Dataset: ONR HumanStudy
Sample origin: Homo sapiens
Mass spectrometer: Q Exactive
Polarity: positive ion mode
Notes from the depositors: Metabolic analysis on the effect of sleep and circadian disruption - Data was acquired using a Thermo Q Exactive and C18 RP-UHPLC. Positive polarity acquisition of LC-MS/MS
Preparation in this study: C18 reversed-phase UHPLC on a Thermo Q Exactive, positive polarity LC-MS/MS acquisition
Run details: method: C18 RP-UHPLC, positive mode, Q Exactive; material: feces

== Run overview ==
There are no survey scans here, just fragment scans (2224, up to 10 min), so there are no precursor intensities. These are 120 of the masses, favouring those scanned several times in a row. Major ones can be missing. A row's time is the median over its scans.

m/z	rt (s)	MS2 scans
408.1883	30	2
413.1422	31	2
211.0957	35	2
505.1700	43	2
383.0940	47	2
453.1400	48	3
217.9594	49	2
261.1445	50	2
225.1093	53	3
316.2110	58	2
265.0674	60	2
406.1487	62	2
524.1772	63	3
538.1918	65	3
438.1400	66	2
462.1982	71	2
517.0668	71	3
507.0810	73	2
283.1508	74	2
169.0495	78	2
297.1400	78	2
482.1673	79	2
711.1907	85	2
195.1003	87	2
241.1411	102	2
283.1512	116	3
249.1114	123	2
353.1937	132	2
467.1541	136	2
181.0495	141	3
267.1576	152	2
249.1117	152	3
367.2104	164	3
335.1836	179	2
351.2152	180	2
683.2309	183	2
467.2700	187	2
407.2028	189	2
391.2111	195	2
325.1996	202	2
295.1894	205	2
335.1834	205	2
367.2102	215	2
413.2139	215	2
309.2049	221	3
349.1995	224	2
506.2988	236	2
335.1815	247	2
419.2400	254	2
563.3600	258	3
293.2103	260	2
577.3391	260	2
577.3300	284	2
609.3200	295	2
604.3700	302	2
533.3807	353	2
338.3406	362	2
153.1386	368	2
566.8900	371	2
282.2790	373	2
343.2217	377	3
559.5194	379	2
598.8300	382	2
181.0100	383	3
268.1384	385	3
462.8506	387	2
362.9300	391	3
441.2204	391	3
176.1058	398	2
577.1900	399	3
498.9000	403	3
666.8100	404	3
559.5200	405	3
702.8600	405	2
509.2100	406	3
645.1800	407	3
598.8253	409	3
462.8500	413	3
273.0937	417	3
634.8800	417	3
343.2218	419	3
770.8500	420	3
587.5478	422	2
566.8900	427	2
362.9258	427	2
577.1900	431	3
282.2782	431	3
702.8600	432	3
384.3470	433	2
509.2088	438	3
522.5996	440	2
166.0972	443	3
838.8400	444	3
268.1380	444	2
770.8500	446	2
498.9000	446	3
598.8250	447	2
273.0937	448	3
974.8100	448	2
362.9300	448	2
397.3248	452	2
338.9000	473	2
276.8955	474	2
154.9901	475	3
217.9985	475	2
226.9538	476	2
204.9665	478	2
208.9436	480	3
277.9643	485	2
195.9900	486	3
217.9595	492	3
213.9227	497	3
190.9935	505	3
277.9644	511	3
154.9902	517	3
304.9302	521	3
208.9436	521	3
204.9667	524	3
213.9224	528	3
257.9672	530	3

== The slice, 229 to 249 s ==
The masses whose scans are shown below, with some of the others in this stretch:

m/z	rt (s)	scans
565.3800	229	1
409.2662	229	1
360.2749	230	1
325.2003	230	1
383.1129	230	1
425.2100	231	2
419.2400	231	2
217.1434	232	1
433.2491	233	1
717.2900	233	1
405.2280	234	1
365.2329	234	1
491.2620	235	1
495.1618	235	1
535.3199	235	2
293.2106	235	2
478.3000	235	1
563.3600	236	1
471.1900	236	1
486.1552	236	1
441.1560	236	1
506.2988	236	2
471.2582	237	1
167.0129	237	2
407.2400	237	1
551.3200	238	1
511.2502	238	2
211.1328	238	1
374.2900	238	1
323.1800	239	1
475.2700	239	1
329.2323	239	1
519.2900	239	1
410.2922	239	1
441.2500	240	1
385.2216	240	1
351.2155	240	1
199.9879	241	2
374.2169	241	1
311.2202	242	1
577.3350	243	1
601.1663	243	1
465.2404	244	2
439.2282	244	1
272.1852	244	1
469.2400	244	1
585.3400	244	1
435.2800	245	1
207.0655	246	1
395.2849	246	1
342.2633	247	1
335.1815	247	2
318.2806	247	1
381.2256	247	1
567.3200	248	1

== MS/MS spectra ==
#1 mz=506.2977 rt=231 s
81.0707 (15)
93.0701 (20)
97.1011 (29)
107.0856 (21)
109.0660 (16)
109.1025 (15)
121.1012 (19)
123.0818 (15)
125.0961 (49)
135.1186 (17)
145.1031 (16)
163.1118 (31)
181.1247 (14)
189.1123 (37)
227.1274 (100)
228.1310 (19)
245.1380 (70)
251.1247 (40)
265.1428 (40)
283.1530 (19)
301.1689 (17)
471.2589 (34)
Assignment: Ion formula probably C24H44NO10+. Estimated probability 0.81.

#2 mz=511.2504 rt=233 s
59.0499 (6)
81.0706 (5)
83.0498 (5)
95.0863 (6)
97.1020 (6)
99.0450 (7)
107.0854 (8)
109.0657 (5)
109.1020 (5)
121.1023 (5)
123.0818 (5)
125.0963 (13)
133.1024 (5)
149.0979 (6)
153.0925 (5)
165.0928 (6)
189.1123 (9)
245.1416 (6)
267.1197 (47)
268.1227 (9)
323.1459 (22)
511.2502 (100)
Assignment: Ion formula probably C24H40NaO10+. Estimated probability 0.88.

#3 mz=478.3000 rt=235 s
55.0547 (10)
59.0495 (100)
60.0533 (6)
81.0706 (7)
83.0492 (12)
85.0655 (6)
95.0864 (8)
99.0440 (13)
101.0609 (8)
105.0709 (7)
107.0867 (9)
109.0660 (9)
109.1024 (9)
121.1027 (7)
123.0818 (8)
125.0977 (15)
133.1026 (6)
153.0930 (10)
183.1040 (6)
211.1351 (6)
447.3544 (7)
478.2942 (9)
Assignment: C23H44NO9+; most likely C23H40O9 as [M+NH4]+. No structure assigned. Estimated probability 0.85.

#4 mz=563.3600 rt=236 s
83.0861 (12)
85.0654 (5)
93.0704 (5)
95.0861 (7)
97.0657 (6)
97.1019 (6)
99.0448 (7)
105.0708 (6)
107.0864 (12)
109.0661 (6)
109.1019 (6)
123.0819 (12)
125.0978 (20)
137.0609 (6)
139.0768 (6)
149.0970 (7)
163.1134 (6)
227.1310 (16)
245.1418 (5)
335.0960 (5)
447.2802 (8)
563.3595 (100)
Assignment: Fragments with one fitting formula: 149.0970 C10H13O+, 107.0864 C8H11+, 99.0448 C5H7O2+, 95.0861 C7H11+, 83.0861 C6H11+.

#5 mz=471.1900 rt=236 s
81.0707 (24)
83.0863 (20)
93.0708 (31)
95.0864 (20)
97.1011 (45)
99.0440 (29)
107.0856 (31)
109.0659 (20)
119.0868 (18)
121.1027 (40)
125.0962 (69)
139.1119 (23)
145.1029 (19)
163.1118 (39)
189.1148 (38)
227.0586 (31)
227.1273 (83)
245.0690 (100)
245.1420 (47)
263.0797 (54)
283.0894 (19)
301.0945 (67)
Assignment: Fragments with one fitting formula: 107.0856 C8H11+, 97.1011 C7H13+, 93.0708 C7H9+, 83.0863 C6H11+, 81.0707 C6H9+.

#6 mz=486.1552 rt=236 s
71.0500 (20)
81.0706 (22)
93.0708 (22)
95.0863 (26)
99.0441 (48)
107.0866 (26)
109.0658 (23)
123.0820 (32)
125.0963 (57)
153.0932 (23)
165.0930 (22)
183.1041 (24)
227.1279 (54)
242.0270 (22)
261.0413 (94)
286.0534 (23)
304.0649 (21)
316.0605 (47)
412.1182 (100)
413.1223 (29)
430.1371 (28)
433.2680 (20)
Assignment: Fragments with one fitting formula: 109.0658 C7H9O+, 107.0866 C8H11+, 95.0863 C7H11+, 93.0708 C7H9+, 81.0706 C6H9+.

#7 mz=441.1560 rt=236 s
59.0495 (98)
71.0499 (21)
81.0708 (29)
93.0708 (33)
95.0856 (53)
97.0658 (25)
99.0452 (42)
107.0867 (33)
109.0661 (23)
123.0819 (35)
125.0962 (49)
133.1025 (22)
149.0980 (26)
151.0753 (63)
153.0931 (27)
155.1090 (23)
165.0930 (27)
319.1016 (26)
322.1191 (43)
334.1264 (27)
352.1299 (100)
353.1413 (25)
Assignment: Fragments with one fitting formula: 107.0867 C8H11+, 99.0452 C5H7O2+, 95.0856 C7H11+, 93.0708 C7H9+, 59.0495 C3H7O+.

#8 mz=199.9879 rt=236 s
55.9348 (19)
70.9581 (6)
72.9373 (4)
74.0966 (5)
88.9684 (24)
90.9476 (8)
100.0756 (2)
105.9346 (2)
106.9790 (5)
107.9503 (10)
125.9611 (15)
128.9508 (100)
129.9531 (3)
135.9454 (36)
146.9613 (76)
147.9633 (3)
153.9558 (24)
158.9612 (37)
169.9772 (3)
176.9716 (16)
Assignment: Reads as inorganic or metal-containing ion. Estimated probability 0.80.

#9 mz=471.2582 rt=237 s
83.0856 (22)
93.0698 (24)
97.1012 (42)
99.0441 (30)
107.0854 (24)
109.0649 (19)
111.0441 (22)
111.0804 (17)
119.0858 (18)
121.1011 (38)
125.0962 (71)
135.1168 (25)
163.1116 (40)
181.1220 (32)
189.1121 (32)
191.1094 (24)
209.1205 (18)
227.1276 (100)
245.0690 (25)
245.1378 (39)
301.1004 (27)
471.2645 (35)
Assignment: C24H39O9+; most likely C24H38O9 as [M+H]+. No structure assigned. Estimated probability 0.76.

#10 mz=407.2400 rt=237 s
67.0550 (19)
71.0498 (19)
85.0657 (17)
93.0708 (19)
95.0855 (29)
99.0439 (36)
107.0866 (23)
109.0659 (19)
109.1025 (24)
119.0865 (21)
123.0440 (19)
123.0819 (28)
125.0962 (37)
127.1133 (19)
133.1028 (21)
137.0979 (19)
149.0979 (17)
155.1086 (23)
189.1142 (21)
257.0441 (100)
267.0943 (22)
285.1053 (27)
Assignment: Fragments with one fitting formula: 119.0865 C9H11+, 109.0659 C7H9O+, 107.0866 C8H11+, 95.0855 C7H11+, 67.0550 C5H7+.

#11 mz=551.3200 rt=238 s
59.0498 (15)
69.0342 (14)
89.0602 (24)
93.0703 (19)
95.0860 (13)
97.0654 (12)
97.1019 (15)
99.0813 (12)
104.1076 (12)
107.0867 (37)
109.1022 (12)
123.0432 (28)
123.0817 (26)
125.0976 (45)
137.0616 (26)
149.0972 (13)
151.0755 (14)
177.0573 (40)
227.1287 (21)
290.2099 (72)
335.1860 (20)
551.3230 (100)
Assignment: Ion formula probably C30H47O9+. Another ion of the same compound would help confirm this. Estimated probability 0.54.

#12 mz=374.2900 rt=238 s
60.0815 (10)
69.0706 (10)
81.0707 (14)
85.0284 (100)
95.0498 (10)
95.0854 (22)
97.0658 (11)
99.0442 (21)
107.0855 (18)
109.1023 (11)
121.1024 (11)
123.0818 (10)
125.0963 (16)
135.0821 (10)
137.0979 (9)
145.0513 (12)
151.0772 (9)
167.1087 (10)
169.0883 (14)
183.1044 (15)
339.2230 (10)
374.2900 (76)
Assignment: acylcarnitine; CAR 13:0;O; C20H39NO5; [M+H]+.

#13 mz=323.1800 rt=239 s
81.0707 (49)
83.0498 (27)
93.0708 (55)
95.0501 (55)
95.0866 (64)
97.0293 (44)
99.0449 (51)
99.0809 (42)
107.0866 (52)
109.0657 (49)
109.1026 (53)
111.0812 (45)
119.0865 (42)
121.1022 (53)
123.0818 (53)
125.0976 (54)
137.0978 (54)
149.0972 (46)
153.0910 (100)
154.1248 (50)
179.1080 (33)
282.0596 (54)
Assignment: Formula candidates: C13H27N2O7+ 0.09. Fragments with one fitting formula: 121.1022 C9H13+, 107.0866 C8H11+, 95.0866 C7H11+, 95.0501 C6H7O+, 93.0708 C7H9+.

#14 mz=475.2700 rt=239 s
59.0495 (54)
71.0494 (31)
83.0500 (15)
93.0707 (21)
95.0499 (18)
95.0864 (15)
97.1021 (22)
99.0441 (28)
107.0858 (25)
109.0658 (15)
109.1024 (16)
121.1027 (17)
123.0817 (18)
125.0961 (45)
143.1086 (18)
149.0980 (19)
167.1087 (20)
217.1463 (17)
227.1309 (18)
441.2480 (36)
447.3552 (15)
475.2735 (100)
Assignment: Fragments with one fitting formula: 107.0858 C8H11+, 97.1021 C7H13+, 95.0499 C6H7O+, 93.0707 C7H9+, 59.0495 C3H7O+.

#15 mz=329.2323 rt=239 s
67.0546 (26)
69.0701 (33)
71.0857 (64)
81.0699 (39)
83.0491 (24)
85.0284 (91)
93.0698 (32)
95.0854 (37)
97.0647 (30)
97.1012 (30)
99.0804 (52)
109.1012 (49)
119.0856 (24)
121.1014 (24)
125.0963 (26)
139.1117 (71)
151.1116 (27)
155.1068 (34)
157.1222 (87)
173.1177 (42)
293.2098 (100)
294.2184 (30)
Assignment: C18H33O5+; most likely C18H32O5 as [M+H]+. No structure assigned. Estimated probability 0.82.

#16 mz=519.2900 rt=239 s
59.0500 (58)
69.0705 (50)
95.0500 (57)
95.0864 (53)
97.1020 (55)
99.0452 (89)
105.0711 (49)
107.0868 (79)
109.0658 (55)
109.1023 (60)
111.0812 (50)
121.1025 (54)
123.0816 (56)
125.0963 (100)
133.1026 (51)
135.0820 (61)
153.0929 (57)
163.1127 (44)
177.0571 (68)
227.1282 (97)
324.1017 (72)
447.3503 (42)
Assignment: Fragments with one fitting formula: 109.1023 C8H13+, 107.0868 C8H11+, 99.0452 C5H7O2+, 95.0500 C6H7O+, 59.0500 C3H7O+.

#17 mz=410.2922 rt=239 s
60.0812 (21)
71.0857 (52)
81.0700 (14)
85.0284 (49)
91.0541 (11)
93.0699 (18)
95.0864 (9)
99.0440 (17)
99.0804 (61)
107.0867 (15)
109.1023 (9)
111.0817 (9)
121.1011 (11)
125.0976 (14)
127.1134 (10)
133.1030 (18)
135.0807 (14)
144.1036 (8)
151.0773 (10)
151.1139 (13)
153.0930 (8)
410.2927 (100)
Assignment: Tentatively the lipid CAR 16:3;O (C23H39NO5, [M+H]+). Estimated probability 0.60.

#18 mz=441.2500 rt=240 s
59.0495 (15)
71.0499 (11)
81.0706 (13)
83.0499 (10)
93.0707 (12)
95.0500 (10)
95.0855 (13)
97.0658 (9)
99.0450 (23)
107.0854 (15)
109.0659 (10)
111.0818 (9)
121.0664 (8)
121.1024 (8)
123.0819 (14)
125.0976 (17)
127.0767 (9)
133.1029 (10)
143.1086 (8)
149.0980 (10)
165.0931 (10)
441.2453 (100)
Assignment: Ion formula probably C23H37O8+. May be an in-source fragment. Estimated probability 0.63.

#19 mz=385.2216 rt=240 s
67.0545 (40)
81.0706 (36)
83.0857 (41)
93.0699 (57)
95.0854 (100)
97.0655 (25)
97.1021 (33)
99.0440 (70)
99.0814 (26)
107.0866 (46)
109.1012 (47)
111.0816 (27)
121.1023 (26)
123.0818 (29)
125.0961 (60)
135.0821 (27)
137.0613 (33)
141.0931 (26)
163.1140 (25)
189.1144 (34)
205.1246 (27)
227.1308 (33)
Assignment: Ion formula C20H33O7+; adduct and structure open. Another ion of the same compound would help confirm this. Estimated probability 0.92.

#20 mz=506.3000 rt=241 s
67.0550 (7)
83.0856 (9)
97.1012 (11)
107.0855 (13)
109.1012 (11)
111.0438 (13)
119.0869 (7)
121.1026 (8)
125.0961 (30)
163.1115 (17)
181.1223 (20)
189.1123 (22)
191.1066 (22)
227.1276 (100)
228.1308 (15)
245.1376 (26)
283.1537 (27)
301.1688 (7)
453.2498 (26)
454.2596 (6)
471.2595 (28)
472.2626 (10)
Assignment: C24H44NO10+; most likely C24H40O10 as [M+NH4]+. No structure assigned. Estimated probability 0.87.

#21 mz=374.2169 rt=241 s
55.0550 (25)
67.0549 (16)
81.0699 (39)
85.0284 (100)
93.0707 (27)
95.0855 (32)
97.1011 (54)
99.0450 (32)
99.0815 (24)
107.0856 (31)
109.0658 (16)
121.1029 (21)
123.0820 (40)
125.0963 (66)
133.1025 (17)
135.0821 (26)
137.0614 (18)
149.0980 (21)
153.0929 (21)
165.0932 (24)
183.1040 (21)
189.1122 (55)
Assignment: Ion formula C18H32NO7+; adduct and structure open. Estimated probability 0.92.

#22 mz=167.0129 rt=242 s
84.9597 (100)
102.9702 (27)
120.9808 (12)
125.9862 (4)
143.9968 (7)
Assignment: Reads as inorganic or metal-containing ion. Estimated probability 0.80.

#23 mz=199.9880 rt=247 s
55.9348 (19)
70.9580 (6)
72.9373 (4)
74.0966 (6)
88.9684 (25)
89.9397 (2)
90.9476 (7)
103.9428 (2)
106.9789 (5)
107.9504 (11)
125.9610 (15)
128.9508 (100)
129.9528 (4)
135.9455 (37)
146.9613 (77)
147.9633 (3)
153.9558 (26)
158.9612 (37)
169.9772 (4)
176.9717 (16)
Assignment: Reads as inorganic or metal-containing ion. Estimated probability 0.80.

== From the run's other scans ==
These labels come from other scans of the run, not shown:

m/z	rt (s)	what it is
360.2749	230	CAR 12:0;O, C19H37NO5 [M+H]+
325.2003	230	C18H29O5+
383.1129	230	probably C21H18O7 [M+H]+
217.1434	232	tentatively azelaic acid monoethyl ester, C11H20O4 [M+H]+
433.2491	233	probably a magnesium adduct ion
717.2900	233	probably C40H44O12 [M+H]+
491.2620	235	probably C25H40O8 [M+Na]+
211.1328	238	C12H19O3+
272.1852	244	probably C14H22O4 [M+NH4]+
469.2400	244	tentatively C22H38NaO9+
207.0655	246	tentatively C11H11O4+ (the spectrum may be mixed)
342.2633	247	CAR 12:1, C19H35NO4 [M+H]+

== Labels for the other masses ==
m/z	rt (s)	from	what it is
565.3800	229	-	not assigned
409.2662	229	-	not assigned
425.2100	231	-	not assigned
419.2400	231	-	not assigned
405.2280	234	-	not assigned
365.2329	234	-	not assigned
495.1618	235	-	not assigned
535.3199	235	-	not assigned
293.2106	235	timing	probably [M+H-2H2O]+ of the molecule that gives 329.2323 (C18H32O5)
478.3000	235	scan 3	probably C23H40O9 [M+NH4]+
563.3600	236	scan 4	not assigned
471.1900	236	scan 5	not assigned
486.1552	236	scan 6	not assigned
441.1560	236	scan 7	not assigned
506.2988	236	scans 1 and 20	probably C24H40O10 [M+NH4]+
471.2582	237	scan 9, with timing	probably [M+H-H2O]+ of the molecule that gives 506.2988 (C24H40O10)
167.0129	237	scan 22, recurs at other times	probably an inorganic or metal-containing ion (perhaps background, or a peak's tail)
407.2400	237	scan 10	not assigned
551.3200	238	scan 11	tentatively C30H47O9+
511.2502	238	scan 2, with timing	probably [M+Na]+ of the molecule that gives 506.2988 (C24H40O10)
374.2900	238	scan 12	CAR 13:0;O, C20H39NO5 [M+H]+
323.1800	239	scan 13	not assigned
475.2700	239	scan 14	not assigned
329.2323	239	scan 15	probably C18H32O5 [M+H]+
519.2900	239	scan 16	not assigned
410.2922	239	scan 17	tentatively CAR 16:3;O, C23H39NO5 [M+H]+
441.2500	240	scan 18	tentatively C23H37O8+
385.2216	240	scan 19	probably C20H33O7+
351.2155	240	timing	probably [M+Na]+ of the molecule that gives 329.2323 (C18H32O5)
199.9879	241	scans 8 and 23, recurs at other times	probably an inorganic or metal-containing ion (perhaps background, or a peak's tail)
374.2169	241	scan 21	C18H32NO7+
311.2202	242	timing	probably [M+H-H2O]+ of the molecule that gives 329.2323 (C18H32O5)
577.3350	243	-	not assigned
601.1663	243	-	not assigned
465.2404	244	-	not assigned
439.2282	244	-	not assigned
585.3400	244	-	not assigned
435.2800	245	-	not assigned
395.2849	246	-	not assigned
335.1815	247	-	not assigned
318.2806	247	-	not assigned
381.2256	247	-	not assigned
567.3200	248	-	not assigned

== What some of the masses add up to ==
- At 236 s, 3 masses probably come from one molecule, C24H40O10: 506.2988 [M+NH4]+, 511.2502 [M+Na]+ and 471.2582 [M+H-H2O]+.
- At 239 s, 4 masses probably come from one molecule, C18H32O5: 329.2323 [M+H]+, 351.2155 [M+Na]+, 311.2202 [M+H-H2O]+ and 293.2106 [M+H-2H2O]+.